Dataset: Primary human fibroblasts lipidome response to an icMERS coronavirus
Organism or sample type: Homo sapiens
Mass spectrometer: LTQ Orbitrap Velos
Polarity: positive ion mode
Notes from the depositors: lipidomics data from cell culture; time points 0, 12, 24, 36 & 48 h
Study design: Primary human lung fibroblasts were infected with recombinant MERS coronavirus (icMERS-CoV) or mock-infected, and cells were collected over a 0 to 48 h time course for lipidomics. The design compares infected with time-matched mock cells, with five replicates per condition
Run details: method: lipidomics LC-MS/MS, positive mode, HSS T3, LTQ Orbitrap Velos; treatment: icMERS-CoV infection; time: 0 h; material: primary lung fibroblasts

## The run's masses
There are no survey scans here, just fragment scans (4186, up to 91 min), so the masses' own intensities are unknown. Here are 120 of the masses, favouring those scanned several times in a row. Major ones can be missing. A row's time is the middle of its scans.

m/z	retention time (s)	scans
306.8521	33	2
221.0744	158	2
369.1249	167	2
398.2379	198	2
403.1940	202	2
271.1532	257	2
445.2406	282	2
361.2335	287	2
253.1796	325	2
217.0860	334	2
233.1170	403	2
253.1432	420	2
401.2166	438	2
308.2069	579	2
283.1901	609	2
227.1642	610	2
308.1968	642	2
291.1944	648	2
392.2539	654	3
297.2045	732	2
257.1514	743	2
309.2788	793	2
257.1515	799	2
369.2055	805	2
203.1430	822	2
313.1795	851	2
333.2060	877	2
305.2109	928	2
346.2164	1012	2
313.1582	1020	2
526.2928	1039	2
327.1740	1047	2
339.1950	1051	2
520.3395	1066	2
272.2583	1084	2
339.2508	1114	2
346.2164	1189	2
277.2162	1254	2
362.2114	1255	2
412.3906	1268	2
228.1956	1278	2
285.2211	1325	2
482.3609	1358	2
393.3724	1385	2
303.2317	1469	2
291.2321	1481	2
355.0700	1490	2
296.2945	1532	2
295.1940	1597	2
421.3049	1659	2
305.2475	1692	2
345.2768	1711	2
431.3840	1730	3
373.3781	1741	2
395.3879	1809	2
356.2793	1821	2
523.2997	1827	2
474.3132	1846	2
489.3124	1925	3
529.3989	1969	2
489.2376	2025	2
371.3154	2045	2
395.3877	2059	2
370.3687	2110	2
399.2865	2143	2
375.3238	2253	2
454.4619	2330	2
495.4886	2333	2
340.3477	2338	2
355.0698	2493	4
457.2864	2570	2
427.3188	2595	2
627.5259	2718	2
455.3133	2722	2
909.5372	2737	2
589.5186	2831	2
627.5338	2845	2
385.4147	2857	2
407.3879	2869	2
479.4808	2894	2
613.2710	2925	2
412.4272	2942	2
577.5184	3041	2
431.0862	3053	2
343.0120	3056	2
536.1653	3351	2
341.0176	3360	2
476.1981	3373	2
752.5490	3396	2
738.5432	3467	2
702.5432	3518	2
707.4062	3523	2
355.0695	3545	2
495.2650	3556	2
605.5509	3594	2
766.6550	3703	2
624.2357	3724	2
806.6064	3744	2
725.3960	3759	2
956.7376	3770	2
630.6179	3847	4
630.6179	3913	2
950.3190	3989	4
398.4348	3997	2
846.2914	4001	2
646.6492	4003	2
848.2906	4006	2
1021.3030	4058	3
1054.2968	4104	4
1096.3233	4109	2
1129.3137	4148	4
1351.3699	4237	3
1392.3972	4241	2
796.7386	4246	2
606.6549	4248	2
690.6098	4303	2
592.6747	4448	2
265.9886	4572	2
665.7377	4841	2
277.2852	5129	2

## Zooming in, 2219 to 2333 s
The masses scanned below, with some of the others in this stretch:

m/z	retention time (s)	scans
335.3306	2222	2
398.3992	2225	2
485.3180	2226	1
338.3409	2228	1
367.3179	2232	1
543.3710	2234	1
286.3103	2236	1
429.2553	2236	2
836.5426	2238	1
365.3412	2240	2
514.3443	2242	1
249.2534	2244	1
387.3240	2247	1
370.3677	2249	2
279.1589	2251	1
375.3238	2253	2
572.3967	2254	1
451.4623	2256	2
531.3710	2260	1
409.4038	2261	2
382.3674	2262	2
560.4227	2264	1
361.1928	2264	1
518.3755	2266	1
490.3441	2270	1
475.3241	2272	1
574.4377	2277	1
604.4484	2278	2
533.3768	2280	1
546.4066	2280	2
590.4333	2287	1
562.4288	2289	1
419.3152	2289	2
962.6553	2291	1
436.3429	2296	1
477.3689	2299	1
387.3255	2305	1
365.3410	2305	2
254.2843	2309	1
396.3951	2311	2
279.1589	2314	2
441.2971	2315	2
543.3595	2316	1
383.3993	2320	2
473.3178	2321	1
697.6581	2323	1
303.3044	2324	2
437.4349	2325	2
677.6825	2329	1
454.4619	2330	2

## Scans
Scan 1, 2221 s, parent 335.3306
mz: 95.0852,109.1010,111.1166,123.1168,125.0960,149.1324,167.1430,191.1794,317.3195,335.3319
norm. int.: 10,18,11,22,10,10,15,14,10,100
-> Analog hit: Lactobacillic acid | CCCCCCC1CC1CCCCCCCCCC(=O)O | [M+H-H2O]+ | delta +56.0626 | +C4H8. 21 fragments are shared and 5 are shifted. Ion formula C23H43O+. Treat the relationship as a lead only.
Assigned peaks:
335.3319: precursor
317.3195: C23H41+ (loss of H2O)
191.1794: C14H23+
167.1430: C11H19O+
149.1324: C11H17+
125.0960: C8H13O+
123.1168: C9H15+
111.1166: C8H15+
109.1010: C8H13+
95.0852: C7H11+

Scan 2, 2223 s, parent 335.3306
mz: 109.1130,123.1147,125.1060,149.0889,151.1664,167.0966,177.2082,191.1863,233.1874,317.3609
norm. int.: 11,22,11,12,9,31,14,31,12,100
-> Composition C23H43O+; not identified further. A better scan would help confirm this. Some main peaks are unassigned, so the spectrum may be mixed.

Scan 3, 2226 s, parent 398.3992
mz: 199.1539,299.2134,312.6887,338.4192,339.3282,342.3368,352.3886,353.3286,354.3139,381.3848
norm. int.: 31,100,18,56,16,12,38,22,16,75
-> Ion formula probably C25H52NO2+. A better scan would help confirm this. Some main peaks are unassigned, so the spectrum may be mixed.

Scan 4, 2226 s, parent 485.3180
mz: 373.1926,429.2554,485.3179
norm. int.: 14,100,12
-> Ion formula probably C30H46O3P+. Likely class: Benzene and substituted derivatives.
Assigned peaks:
485.3179: precursor
429.2554: C26H38O3P+ (loss of C4H8)
373.1926: C22H30O3P+

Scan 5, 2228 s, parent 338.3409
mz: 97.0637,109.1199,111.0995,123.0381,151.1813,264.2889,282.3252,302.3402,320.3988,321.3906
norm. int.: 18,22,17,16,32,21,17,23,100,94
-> Composition C22H44NO+; not identified further. A better scan would help confirm this.

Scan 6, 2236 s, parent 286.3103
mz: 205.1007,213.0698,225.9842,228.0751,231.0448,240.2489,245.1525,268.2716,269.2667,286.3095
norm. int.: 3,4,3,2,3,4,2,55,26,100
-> Composition C18H40NO+; not identified further. A better scan would help confirm this.

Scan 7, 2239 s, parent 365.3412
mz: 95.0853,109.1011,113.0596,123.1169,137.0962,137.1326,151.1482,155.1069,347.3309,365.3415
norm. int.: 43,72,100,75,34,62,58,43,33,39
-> Composition C24H45O2+; not identified further.
Assigned peaks:
365.3415: precursor
347.3309: C24H43O+ (loss of H2O)
155.1069: C9H15O2+
151.1482: C11H19+
137.1326: C10H17+
137.0962: C9H13O+
123.1169: C9H15+
113.0596: C6H9O2+
109.1011: C8H13+
95.0853: C7H11+

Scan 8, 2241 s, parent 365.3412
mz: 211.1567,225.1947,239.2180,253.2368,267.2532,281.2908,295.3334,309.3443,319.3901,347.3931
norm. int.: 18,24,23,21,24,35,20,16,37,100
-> Composition C24H45O2+; not identified further. A better scan would help confirm this. Some main peaks are unassigned, so the spectrum may be mixed.

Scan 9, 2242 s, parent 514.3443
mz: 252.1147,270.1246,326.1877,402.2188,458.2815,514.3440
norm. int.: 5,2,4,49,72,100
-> Ranked ion formulas (unconfirmed): C31H49NO3P+ 0.25. Mass differences fit C4H8 to 458.2815.

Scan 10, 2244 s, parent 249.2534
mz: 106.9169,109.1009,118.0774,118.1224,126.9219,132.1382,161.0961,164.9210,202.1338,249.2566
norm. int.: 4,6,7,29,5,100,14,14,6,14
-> By mass alone: 132.1382 C7H18NO+, 118.1224 C6H16NO+.

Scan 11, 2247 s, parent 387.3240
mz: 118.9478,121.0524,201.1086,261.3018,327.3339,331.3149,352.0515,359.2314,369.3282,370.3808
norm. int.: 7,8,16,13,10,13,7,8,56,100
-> Ion formula probably C24H44NaO2+. This ion alone may not settle the call. Some main peaks are unassigned, so the spectrum may be mixed.

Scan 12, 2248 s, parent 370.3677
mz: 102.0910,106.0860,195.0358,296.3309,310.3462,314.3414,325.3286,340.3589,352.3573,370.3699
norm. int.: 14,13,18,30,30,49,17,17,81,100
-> Composition C23H48NO2+; not identified further.
Assigned peaks:
370.3699: precursor
352.3573: C23H46NO+ (loss of H2O)
314.3414: C20H44NO+ (loss of C3H4O)
310.3462: C21H44N+ (loss of C2H4O2)
296.3309: C20H42N+ (loss of C3H6O2)
106.0860: C4H12NO2+
102.0910: C5H12NO+

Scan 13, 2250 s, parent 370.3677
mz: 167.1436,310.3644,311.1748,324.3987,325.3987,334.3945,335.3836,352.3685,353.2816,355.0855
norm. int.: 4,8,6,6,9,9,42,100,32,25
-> Ion formula probably C23H48NO2+. Some main peaks are unassigned, so the spectrum may be mixed.

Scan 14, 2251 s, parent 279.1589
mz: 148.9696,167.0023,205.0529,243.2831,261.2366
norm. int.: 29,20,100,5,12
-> Composition C16H23O4+; not identified further. A better scan would help confirm this. Some main peaks are unassigned, so the spectrum may be mixed.

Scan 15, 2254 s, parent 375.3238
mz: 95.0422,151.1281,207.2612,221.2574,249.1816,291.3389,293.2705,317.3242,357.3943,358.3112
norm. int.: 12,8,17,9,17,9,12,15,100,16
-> Ion formula probably C23H44NaO2+. This ion alone may not settle the call. Some main peaks are unassigned, so the spectrum may be mixed.

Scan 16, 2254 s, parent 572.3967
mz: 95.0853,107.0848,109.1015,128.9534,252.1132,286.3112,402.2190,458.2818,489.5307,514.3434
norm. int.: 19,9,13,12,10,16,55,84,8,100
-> By mass alone: 109.1015 C8H13+, 107.0848 C8H11+, 95.0853 C7H11+.

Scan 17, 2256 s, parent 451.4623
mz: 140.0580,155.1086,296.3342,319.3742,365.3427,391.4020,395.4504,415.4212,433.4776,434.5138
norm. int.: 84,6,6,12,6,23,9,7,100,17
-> Ion formula probably C29H59N2O+. A better scan would help confirm this. Some main peaks are unassigned, so the spectrum may be mixed.

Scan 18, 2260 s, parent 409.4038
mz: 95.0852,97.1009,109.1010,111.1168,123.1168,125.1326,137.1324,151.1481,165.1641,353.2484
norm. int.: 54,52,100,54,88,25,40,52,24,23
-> Ion C27H53O2+, likely [M+H]+ of C27H52O2; structure open.
Assigned peaks:
165.1641: C12H21+
151.1481: C11H19+
137.1324: C10H17+
125.1326: C9H17+
123.1168: C9H15+
111.1168: C8H15+
109.1010: C8H13+
97.1009: C7H13+
95.0852: C7H11+

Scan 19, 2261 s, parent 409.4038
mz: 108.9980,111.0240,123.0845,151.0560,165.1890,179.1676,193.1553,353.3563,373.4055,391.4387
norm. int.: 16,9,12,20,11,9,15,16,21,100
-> Composition C27H53O2+; not identified further. A better scan would help confirm this. Some main peaks are unassigned, so the spectrum may be mixed.

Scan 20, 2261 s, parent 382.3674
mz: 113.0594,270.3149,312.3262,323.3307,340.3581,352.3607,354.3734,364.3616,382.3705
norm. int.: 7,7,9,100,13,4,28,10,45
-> Ion C24H48NO2+, likely [M+H]+ of C24H47NO2; structure open.
Assigned peaks:
382.3705: precursor
354.3734: C23H48NO+ (loss of CO)
340.3581: C22H46NO+ (loss of C2H2O)
323.3307: C22H43O+ (loss of C2H5NO)
312.3262: C20H42NO+ (loss of C4H6O)
270.3149: C18H40N+
113.0594: C6H9O2+

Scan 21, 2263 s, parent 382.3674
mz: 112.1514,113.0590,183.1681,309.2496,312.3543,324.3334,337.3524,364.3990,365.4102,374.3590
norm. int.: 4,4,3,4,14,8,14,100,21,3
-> Composition C24H48NO2+; not identified further. A better scan would help confirm this. Some main peaks are unassigned, so the spectrum may be mixed.

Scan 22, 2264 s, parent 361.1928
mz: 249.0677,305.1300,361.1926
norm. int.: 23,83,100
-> Ion formula probably C21H30O3P+. Likely class: Benzene and substituted derivatives.
Candidates for C21H29O3P [M+H]+, with the chance of each:
10% CC(C)(C)c1ccc(OP(C)(=O)Oc2ccc(C(C)(C)C)cc2)cc1
3% CC(C)(C)c1ccccc1OP(C)(=O)Oc1ccccc1C(C)(C)C (in silico)
87% other
Assigned peaks:
361.1926: precursor
305.1300: C17H22O3P+ (loss of C4H8)
249.0677: C13H14O3P+

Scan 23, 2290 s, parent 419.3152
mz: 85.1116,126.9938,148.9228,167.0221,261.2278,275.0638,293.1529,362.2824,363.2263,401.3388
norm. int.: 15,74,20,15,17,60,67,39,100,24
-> Ion formula probably C26H43O4+. A better scan would help confirm this. Some main peaks are unassigned, so the spectrum may be mixed.

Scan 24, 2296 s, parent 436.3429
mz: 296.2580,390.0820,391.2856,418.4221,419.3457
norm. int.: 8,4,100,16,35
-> Ion formula probably C26H46NO4+. A better scan would help confirm this.
Assigned peaks:
391.2856: C24H39O4+ (loss of C2H7N)
296.2580: C18H34NO2+

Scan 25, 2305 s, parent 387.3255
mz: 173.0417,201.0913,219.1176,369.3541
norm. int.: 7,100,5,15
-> Ranked ion formulas (unconfirmed): C26H43O2+ 0.28.

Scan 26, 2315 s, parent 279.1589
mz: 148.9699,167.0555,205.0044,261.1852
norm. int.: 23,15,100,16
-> Composition C16H23O4+; not identified further. A better scan would help confirm this. Some main peaks are unassigned, so the spectrum may be mixed.

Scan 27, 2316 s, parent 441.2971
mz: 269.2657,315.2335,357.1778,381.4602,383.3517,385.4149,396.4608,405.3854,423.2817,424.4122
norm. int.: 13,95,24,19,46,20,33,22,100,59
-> Composition C26H42NaO4+; not identified further. This ion alone may not settle the call.

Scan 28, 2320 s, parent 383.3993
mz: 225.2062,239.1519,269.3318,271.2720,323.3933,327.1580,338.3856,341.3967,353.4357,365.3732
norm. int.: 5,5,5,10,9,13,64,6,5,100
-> Composition C24H51N2O+; not identified further. A better scan would help confirm this. Some main peaks are unassigned, so the spectrum may be mixed.

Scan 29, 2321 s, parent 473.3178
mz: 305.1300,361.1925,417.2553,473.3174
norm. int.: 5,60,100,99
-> Ion C29H46O3P+, likely [M+H]+ of C29H45O3P; structure open. Likely class: Benzene and substituted derivatives.
Assigned peaks:
473.3174: precursor
417.2553: C25H38O3P+ (loss of C4H8)
361.1925: C21H30O3P+
305.1300: C17H22O3P+

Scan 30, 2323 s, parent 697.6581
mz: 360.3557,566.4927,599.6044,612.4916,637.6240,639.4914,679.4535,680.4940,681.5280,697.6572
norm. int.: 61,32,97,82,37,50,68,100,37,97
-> Composition C44H86N2NaO2+; not identified further. This ion alone may not settle the call. Some main peaks are unassigned, so the spectrum may be mixed.

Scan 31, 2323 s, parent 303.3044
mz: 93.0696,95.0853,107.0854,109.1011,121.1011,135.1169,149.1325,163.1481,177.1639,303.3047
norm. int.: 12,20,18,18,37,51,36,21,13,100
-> Composition C22H39+; not identified further.
Assigned peaks:
303.3047: precursor
177.1639: C13H21+
163.1481: C12H19+
149.1325: C11H17+
135.1169: C10H15+
121.1011: C9H13+
109.1011: C8H13+
107.0854: C8H11+
95.0853: C7H11+
93.0696: C7H9+

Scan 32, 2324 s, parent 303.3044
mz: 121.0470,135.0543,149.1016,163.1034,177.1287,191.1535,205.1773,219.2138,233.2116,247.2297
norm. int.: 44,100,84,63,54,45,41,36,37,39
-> Composition C22H39+; not identified further. A better scan would help confirm this. Some main peaks are unassigned, so the spectrum may be mixed.

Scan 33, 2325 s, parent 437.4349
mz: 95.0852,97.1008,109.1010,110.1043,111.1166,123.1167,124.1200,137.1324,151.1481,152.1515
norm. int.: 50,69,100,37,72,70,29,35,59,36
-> Ion formula probably C29H57O2+.
Assigned peaks:
151.1481: C11H19+
137.1324: C10H17+
123.1167: C9H15+
111.1166: C8H15+
109.1010: C8H13+
97.1008: C7H13+
95.0852: C7H11+

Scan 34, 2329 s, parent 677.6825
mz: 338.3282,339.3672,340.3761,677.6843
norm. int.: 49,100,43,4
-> Ion formula probably C44H87N2O2+. The selected precursor is its M+2 isotope peak.

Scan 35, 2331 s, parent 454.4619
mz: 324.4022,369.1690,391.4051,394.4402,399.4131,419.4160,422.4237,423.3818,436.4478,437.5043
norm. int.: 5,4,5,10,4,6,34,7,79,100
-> Ion formula probably C29H60NO2+. Some main peaks are unassigned, so the spectrum may be mixed.

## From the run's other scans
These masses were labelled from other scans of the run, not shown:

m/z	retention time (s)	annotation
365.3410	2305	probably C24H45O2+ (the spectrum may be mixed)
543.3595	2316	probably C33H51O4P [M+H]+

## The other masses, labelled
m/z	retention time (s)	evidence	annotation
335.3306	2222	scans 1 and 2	C23H43O+
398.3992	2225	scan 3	tentatively C25H52NO2+ (the spectrum may be mixed)
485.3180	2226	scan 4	tentatively C30H46O3P+
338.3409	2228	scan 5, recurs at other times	probably C22H44NO+ (perhaps background, or a peak's tail)
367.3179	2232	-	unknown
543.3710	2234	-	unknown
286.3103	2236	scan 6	probably C18H40NO+
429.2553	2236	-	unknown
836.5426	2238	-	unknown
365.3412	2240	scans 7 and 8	C24H45O2+
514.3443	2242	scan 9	unknown
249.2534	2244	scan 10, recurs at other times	unknown (perhaps background, or a peak's tail)
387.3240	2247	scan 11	tentatively C24H44NaO2+ (the spectrum may be mixed)
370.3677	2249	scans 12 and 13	C23H48NO2+
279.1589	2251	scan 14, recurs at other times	probably C16H23O4+ (the spectrum may be mixed) (perhaps background, or a peak's tail)
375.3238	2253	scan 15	tentatively C23H44NaO2+ (the spectrum may be mixed)
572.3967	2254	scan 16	unknown
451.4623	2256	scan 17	tentatively C29H59N2O+ (the spectrum may be mixed)
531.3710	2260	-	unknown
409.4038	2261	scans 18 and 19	probably C27H52O2 [M+H]+
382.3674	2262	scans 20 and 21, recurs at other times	probably C24H47NO2 [M+H]+ (perhaps background, or a peak's tail)
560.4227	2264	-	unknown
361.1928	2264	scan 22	tentatively C21H30O3P+
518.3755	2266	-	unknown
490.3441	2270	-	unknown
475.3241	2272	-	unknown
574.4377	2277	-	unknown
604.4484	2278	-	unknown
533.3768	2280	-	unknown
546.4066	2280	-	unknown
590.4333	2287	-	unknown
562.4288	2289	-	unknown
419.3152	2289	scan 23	tentatively C26H43O4+ (the spectrum may be mixed)
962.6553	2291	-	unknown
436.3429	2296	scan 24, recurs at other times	tentatively C26H46NO4+ (perhaps background, or a peak's tail)
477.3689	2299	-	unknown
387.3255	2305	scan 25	unknown
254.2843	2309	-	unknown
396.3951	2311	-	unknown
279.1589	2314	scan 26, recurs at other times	probably C16H23O4+ (the spectrum may be mixed) (perhaps background, or a peak's tail)
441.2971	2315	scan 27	probably C26H42NaO4+
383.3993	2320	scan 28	probably C24H51N2O+ (the spectrum may be mixed)
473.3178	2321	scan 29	probably C29H45O3P [M+H]+
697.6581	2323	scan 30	probably C44H86N2NaO2+ (the spectrum may be mixed)
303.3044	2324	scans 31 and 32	C22H39+
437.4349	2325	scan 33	tentatively C29H57O2+
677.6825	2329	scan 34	perhaps an isotope peak of C44H87N2O2+
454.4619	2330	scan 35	tentatively C29H60NO2+ (the spectrum may be mixed)